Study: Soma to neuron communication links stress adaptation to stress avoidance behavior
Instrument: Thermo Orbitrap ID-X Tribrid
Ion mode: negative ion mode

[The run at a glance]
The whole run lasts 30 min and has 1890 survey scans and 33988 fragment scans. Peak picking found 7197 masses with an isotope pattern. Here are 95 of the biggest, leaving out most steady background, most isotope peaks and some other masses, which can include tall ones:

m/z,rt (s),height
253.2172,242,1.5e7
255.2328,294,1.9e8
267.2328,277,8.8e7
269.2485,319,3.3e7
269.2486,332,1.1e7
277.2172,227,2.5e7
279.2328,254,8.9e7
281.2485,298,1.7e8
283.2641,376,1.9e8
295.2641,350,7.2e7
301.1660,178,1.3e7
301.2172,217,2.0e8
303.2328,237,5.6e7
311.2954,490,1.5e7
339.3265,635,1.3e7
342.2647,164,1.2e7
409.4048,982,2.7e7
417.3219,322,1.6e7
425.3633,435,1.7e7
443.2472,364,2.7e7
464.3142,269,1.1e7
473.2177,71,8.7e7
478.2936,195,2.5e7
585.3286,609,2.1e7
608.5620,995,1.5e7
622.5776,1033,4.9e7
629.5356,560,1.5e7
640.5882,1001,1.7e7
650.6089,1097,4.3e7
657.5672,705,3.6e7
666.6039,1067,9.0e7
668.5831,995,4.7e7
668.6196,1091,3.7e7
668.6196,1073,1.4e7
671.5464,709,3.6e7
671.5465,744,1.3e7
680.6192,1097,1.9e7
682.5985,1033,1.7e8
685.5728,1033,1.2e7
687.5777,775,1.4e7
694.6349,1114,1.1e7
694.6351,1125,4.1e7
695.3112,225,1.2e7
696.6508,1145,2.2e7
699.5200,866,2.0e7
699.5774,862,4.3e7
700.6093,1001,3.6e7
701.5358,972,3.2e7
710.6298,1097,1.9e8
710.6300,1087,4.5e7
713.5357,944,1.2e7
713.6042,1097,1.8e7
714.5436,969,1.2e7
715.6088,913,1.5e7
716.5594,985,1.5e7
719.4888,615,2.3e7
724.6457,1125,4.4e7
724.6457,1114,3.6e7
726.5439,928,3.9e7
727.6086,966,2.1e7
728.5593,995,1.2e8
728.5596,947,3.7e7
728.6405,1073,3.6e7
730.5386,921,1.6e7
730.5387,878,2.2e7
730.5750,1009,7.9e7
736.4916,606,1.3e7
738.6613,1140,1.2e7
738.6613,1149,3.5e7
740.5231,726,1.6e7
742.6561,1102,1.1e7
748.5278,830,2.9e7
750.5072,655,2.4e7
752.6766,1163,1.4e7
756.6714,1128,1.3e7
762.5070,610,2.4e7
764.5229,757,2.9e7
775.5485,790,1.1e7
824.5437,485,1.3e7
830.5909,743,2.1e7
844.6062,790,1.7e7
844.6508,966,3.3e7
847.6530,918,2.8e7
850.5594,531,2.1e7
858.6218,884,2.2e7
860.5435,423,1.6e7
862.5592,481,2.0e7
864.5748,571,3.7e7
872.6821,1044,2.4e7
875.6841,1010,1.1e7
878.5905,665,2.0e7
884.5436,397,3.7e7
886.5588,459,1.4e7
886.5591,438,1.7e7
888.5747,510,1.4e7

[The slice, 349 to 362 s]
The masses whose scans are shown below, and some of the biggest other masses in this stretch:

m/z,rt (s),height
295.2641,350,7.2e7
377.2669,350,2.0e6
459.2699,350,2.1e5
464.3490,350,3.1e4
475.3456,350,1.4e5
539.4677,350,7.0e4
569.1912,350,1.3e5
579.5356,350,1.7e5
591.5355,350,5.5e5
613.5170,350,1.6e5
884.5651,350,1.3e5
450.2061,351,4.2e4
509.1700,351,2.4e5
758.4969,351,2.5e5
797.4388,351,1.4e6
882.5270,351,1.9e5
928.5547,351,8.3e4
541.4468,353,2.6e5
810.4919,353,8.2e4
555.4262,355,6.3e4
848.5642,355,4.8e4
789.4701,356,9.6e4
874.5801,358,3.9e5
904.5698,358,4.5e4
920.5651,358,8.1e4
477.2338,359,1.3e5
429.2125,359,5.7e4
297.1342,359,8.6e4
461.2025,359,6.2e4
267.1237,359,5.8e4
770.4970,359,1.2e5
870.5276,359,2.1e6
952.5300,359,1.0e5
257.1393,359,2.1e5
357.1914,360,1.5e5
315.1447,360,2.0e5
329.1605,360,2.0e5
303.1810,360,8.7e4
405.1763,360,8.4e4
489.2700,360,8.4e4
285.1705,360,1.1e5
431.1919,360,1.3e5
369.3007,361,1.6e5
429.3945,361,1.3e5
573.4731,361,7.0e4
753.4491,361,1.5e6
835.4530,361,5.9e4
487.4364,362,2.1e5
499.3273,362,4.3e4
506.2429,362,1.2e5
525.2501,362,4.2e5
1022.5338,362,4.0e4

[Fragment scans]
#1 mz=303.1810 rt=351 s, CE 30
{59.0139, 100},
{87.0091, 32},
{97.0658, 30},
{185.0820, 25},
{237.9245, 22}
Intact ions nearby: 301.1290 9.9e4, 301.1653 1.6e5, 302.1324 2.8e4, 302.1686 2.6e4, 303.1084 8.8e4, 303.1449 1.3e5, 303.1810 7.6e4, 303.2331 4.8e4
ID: The ion is C15H27O6-. Confidence 0.91.
Assigned peaks:
59.0139 C2H3O2-
87.0091 C3H3O3-
97.0658 C6H9O-
185.0820 C9H13O4-

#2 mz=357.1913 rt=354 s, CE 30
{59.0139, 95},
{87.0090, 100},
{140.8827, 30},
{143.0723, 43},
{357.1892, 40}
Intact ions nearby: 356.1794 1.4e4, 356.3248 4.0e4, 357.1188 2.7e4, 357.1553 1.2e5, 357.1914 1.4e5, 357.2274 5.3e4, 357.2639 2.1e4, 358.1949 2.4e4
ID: The ion is C18H29O7-. Confidence 0.90.
Assigned peaks:
59.0139 C2H3O2-
87.0090 C3H3O3-
143.0723 C7H11O3-
357.1892 C18H29O7- (precursor)

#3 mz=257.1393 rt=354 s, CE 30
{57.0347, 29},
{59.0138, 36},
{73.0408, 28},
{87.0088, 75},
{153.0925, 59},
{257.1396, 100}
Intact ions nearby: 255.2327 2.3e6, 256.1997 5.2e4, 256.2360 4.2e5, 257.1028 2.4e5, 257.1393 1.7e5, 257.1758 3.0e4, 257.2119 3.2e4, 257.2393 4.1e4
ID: The ion is C13H21O5-. Confidence 0.99.
Assigned peaks:
57.0347 C3H5O-
59.0138 C2H3O2-
87.0088 C3H3O3-
153.0925 C9H13O2-
257.1396 C13H21O5- (precursor)

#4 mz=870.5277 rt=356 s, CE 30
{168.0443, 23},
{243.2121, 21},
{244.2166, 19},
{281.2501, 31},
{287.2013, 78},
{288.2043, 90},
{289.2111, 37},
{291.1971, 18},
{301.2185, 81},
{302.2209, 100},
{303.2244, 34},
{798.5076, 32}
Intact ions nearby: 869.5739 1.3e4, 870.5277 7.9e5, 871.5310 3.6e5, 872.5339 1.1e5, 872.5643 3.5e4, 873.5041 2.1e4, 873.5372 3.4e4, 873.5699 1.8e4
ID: Ion formula probably C49H77NO10P-.

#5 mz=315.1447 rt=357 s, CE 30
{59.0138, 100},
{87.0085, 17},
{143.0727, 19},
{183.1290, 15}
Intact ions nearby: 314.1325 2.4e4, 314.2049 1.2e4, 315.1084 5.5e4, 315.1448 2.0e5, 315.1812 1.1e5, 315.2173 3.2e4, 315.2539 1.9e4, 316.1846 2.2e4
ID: Ion formula probably C15H23O7-. This scan alone may not settle the call. Confidence 0.87. The spectrum may be mixed.
Assigned peaks:
59.0138 C2H3O2-
87.0085 C3H3O3-

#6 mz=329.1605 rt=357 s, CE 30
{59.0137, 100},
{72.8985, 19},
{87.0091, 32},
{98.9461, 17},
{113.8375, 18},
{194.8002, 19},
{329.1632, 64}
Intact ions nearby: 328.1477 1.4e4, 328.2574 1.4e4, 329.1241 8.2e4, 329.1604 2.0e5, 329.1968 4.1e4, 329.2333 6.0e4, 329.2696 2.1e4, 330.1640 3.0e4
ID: Ranked ion formulas (unconfirmed): C16H25O7- 0.65. If C16H25O7-: fragments: 87.0091 C3H3O3-, 59.0137 C2H3O2-. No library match. The spectrum may be mixed.

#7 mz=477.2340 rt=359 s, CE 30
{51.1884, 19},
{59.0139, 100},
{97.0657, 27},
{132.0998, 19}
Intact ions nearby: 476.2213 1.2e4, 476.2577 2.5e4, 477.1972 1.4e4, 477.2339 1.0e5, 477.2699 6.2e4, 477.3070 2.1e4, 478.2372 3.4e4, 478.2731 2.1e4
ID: Ion formula probably C22H37O11-. Confidence 0.54. The spectrum may be mixed.
Assigned peaks:
59.0139 C2H3O2-
97.0657 C6H9O-

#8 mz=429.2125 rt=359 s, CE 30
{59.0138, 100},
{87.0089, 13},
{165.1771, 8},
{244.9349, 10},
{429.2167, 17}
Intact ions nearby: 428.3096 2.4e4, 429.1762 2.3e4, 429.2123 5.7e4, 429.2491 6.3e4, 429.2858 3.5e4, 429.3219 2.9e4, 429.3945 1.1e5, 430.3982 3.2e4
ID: Ion formula probably C21H33O9-. Confidence 0.85. The spectrum may be mixed.
Assigned peaks:
59.0138 C2H3O2-
87.0089 C3H3O3-
429.2167 C21H33O9- (precursor)

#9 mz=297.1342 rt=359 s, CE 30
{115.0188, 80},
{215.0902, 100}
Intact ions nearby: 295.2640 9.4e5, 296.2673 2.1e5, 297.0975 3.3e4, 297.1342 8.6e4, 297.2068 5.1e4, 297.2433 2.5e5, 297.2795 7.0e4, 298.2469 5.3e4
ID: Ion formula probably C15H21O6-. This scan alone may not settle the call. The spectrum may be mixed.

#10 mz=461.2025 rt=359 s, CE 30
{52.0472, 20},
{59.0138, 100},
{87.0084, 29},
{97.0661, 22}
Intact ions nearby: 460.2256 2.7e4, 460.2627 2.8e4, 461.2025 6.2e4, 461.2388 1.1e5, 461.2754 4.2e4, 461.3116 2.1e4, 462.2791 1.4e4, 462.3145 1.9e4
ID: Ion formula probably C21H33O11-. This scan alone may not settle the call. Confidence 0.90. The spectrum may be mixed.
Assigned peaks:
59.0138 C2H3O2-
87.0084 C3H3O3-
97.0661 C6H9O-

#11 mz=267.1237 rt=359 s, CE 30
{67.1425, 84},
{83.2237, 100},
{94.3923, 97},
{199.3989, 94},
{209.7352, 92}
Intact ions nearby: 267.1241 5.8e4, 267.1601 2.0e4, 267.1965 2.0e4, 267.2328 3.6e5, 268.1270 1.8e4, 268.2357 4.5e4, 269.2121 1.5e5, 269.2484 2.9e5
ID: Ion formula probably C14H19O5-. This ion alone may not settle the call. The spectrum may be mixed.

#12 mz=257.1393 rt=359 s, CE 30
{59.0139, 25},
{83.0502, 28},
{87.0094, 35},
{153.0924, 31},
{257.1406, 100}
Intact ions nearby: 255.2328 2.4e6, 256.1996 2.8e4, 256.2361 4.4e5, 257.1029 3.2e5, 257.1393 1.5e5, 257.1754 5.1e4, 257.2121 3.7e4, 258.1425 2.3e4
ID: The ion is C13H21O5-. Confidence 0.99.
Assigned peaks:
59.0139 C2H3O2-
83.0502 C5H7O-
87.0094 C3H3O3-
153.0924 C9H13O2-
257.1406 C13H21O5- (precursor)

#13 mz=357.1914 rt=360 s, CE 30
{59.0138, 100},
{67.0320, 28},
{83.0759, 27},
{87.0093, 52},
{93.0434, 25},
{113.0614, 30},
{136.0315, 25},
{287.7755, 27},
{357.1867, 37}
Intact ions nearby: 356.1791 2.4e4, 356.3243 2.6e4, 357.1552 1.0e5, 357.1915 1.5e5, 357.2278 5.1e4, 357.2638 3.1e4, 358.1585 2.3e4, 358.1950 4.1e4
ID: Ion formula probably C18H29O7-. Confidence 0.65. The spectrum may be mixed.
Assigned peaks:
59.0138 C2H3O2-
87.0093 C3H3O3-
113.0614 C6H9O2-

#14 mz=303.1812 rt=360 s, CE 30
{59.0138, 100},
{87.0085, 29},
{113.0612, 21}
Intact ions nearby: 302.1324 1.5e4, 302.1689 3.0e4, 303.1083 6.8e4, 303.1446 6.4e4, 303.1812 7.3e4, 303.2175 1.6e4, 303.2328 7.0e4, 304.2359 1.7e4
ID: The ion is C15H27O6-. Confidence 0.98.
Assigned peaks:
59.0138 C2H3O2-
87.0085 C3H3O3-
113.0612 C6H9O2-

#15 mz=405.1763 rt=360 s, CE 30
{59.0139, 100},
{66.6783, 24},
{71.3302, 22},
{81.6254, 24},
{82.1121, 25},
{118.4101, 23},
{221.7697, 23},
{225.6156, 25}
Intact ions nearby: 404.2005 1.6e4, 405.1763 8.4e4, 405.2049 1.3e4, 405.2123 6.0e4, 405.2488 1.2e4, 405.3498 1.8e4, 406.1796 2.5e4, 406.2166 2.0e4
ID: Ion formula probably C18H29O10-. Some main peaks are unassigned, so the spectrum may be mixed. The spectrum may be mixed.

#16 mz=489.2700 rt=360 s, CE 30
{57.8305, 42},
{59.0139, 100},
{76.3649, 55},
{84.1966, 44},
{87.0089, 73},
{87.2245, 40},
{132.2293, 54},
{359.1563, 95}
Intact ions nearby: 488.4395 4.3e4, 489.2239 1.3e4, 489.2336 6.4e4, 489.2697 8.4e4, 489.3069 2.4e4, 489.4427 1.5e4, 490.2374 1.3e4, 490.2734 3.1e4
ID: Ion formula probably C24H41O10-. This scan alone may not settle the call. Some main peaks are unassigned, so the spectrum may be mixed. The spectrum may be mixed.

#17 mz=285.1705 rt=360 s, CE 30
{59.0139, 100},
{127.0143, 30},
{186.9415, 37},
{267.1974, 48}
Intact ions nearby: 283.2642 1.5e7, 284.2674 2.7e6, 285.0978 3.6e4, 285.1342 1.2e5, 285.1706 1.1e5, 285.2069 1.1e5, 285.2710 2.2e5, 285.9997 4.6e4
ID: Ion formula probably C15H25O5-. The spectrum may be mixed.

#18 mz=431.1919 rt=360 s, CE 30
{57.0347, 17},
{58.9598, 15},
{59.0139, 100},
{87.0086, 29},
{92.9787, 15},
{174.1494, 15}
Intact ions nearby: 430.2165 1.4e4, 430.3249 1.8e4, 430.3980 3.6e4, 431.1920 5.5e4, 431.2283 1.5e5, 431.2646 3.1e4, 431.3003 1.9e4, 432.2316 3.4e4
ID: The ion is C20H31O10-. Confidence 0.95.
Assigned peaks:
57.0347 C3H5O-
59.0139 C2H3O2-
87.0086 C3H3O3-

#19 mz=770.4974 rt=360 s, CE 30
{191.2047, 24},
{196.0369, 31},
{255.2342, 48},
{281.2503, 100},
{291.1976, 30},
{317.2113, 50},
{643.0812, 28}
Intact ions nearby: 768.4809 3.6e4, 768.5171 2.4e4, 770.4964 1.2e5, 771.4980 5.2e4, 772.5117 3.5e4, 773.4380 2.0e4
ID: Ion formula probably C41H73NO10P-. This scan alone may not settle the call.

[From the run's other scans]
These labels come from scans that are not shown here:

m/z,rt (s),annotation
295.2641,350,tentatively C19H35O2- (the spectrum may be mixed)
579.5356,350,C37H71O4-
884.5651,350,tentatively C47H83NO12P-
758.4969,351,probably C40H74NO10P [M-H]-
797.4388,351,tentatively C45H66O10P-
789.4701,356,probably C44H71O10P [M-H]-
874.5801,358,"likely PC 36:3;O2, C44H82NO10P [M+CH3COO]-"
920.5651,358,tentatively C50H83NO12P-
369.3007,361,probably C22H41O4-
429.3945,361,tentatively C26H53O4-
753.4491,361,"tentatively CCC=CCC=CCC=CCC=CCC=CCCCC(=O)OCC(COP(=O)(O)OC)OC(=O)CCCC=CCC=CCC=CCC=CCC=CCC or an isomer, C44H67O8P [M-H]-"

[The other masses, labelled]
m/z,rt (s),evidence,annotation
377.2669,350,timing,probably [M-H+CH3COONa]- of the molecule that gives 295.2641 (tentatively C19H36O2)
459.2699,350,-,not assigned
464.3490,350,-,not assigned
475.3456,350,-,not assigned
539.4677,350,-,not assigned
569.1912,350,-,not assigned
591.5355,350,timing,probably [2M-H]- of the molecule that gives 295.2641 (tentatively C19H36O2)
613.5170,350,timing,probably [2M+Na-2H]- of the molecule that gives 295.2641 (tentatively C19H36O2)
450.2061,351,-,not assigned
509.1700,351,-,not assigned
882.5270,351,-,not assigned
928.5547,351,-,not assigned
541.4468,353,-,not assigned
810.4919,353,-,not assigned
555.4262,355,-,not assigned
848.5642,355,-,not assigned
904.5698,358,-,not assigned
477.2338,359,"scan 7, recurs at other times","tentatively C22H37O11- (the spectrum may be mixed) (perhaps background, or a peak's tail)"
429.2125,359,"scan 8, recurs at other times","tentatively C21H33O9- (the spectrum may be mixed) (perhaps background, or a peak's tail)"
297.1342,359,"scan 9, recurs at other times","tentatively C15H21O6- (the spectrum may be mixed) (perhaps background, or a peak's tail)"
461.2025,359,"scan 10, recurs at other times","tentatively C21H33O11- (the spectrum may be mixed) (perhaps background, or a peak's tail)"
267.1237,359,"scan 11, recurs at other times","tentatively C14H19O5- (the spectrum may be mixed) (perhaps background, or a peak's tail)"
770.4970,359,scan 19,tentatively C41H73NO10P-
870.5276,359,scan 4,tentatively C49H77NO10P-
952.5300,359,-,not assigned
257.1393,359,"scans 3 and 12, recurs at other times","C13H21O5- (perhaps background, or a peak's tail)"
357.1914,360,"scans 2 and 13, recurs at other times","C18H29O7- (perhaps background, or a peak's tail)"
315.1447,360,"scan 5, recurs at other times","tentatively C15H23O7- (the spectrum may be mixed) (perhaps background, or a peak's tail)"
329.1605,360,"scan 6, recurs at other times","not assigned (perhaps background, or a peak's tail)"
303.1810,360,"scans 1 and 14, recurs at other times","C15H27O6- (perhaps background, or a peak's tail)"
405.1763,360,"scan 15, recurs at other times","tentatively C18H29O10- (the spectrum may be mixed) (perhaps background, or a peak's tail)"
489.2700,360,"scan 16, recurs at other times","tentatively C24H41O10- (the spectrum may be mixed) (perhaps background, or a peak's tail)"
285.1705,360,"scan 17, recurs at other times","tentatively C15H25O5- (the spectrum may be mixed) (perhaps background, or a peak's tail)"
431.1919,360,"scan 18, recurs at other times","C20H31O10- (perhaps background, or a peak's tail)"
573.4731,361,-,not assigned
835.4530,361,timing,probably [M-H+CH3COONa]- of the molecule that gives 753.4491 (C44H67O8P)
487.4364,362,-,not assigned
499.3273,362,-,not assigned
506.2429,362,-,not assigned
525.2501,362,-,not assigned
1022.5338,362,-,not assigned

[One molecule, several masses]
- At 350 s, 4 masses probably come from one molecule, C19H36O2: 295.2641 [M-H]-, 377.2669 [M-H+CH3COONa]-, 591.5355 [2M-H]- and 613.5170 [2M+Na-2H]-.
- At 361 s, 2 masses probably come from one molecule, tentatively CCC=CCC=CCC=CCC=CCC=CCCCC(=O)OCC(COP(=O)(O)OC)OC(=O)CCCC=CCC=CCC=CCC=CCC=CCC or an isomer (C44H67O8P): 753.4491 [M-H]- and 835.4530 [M-H+CH3COONa]-.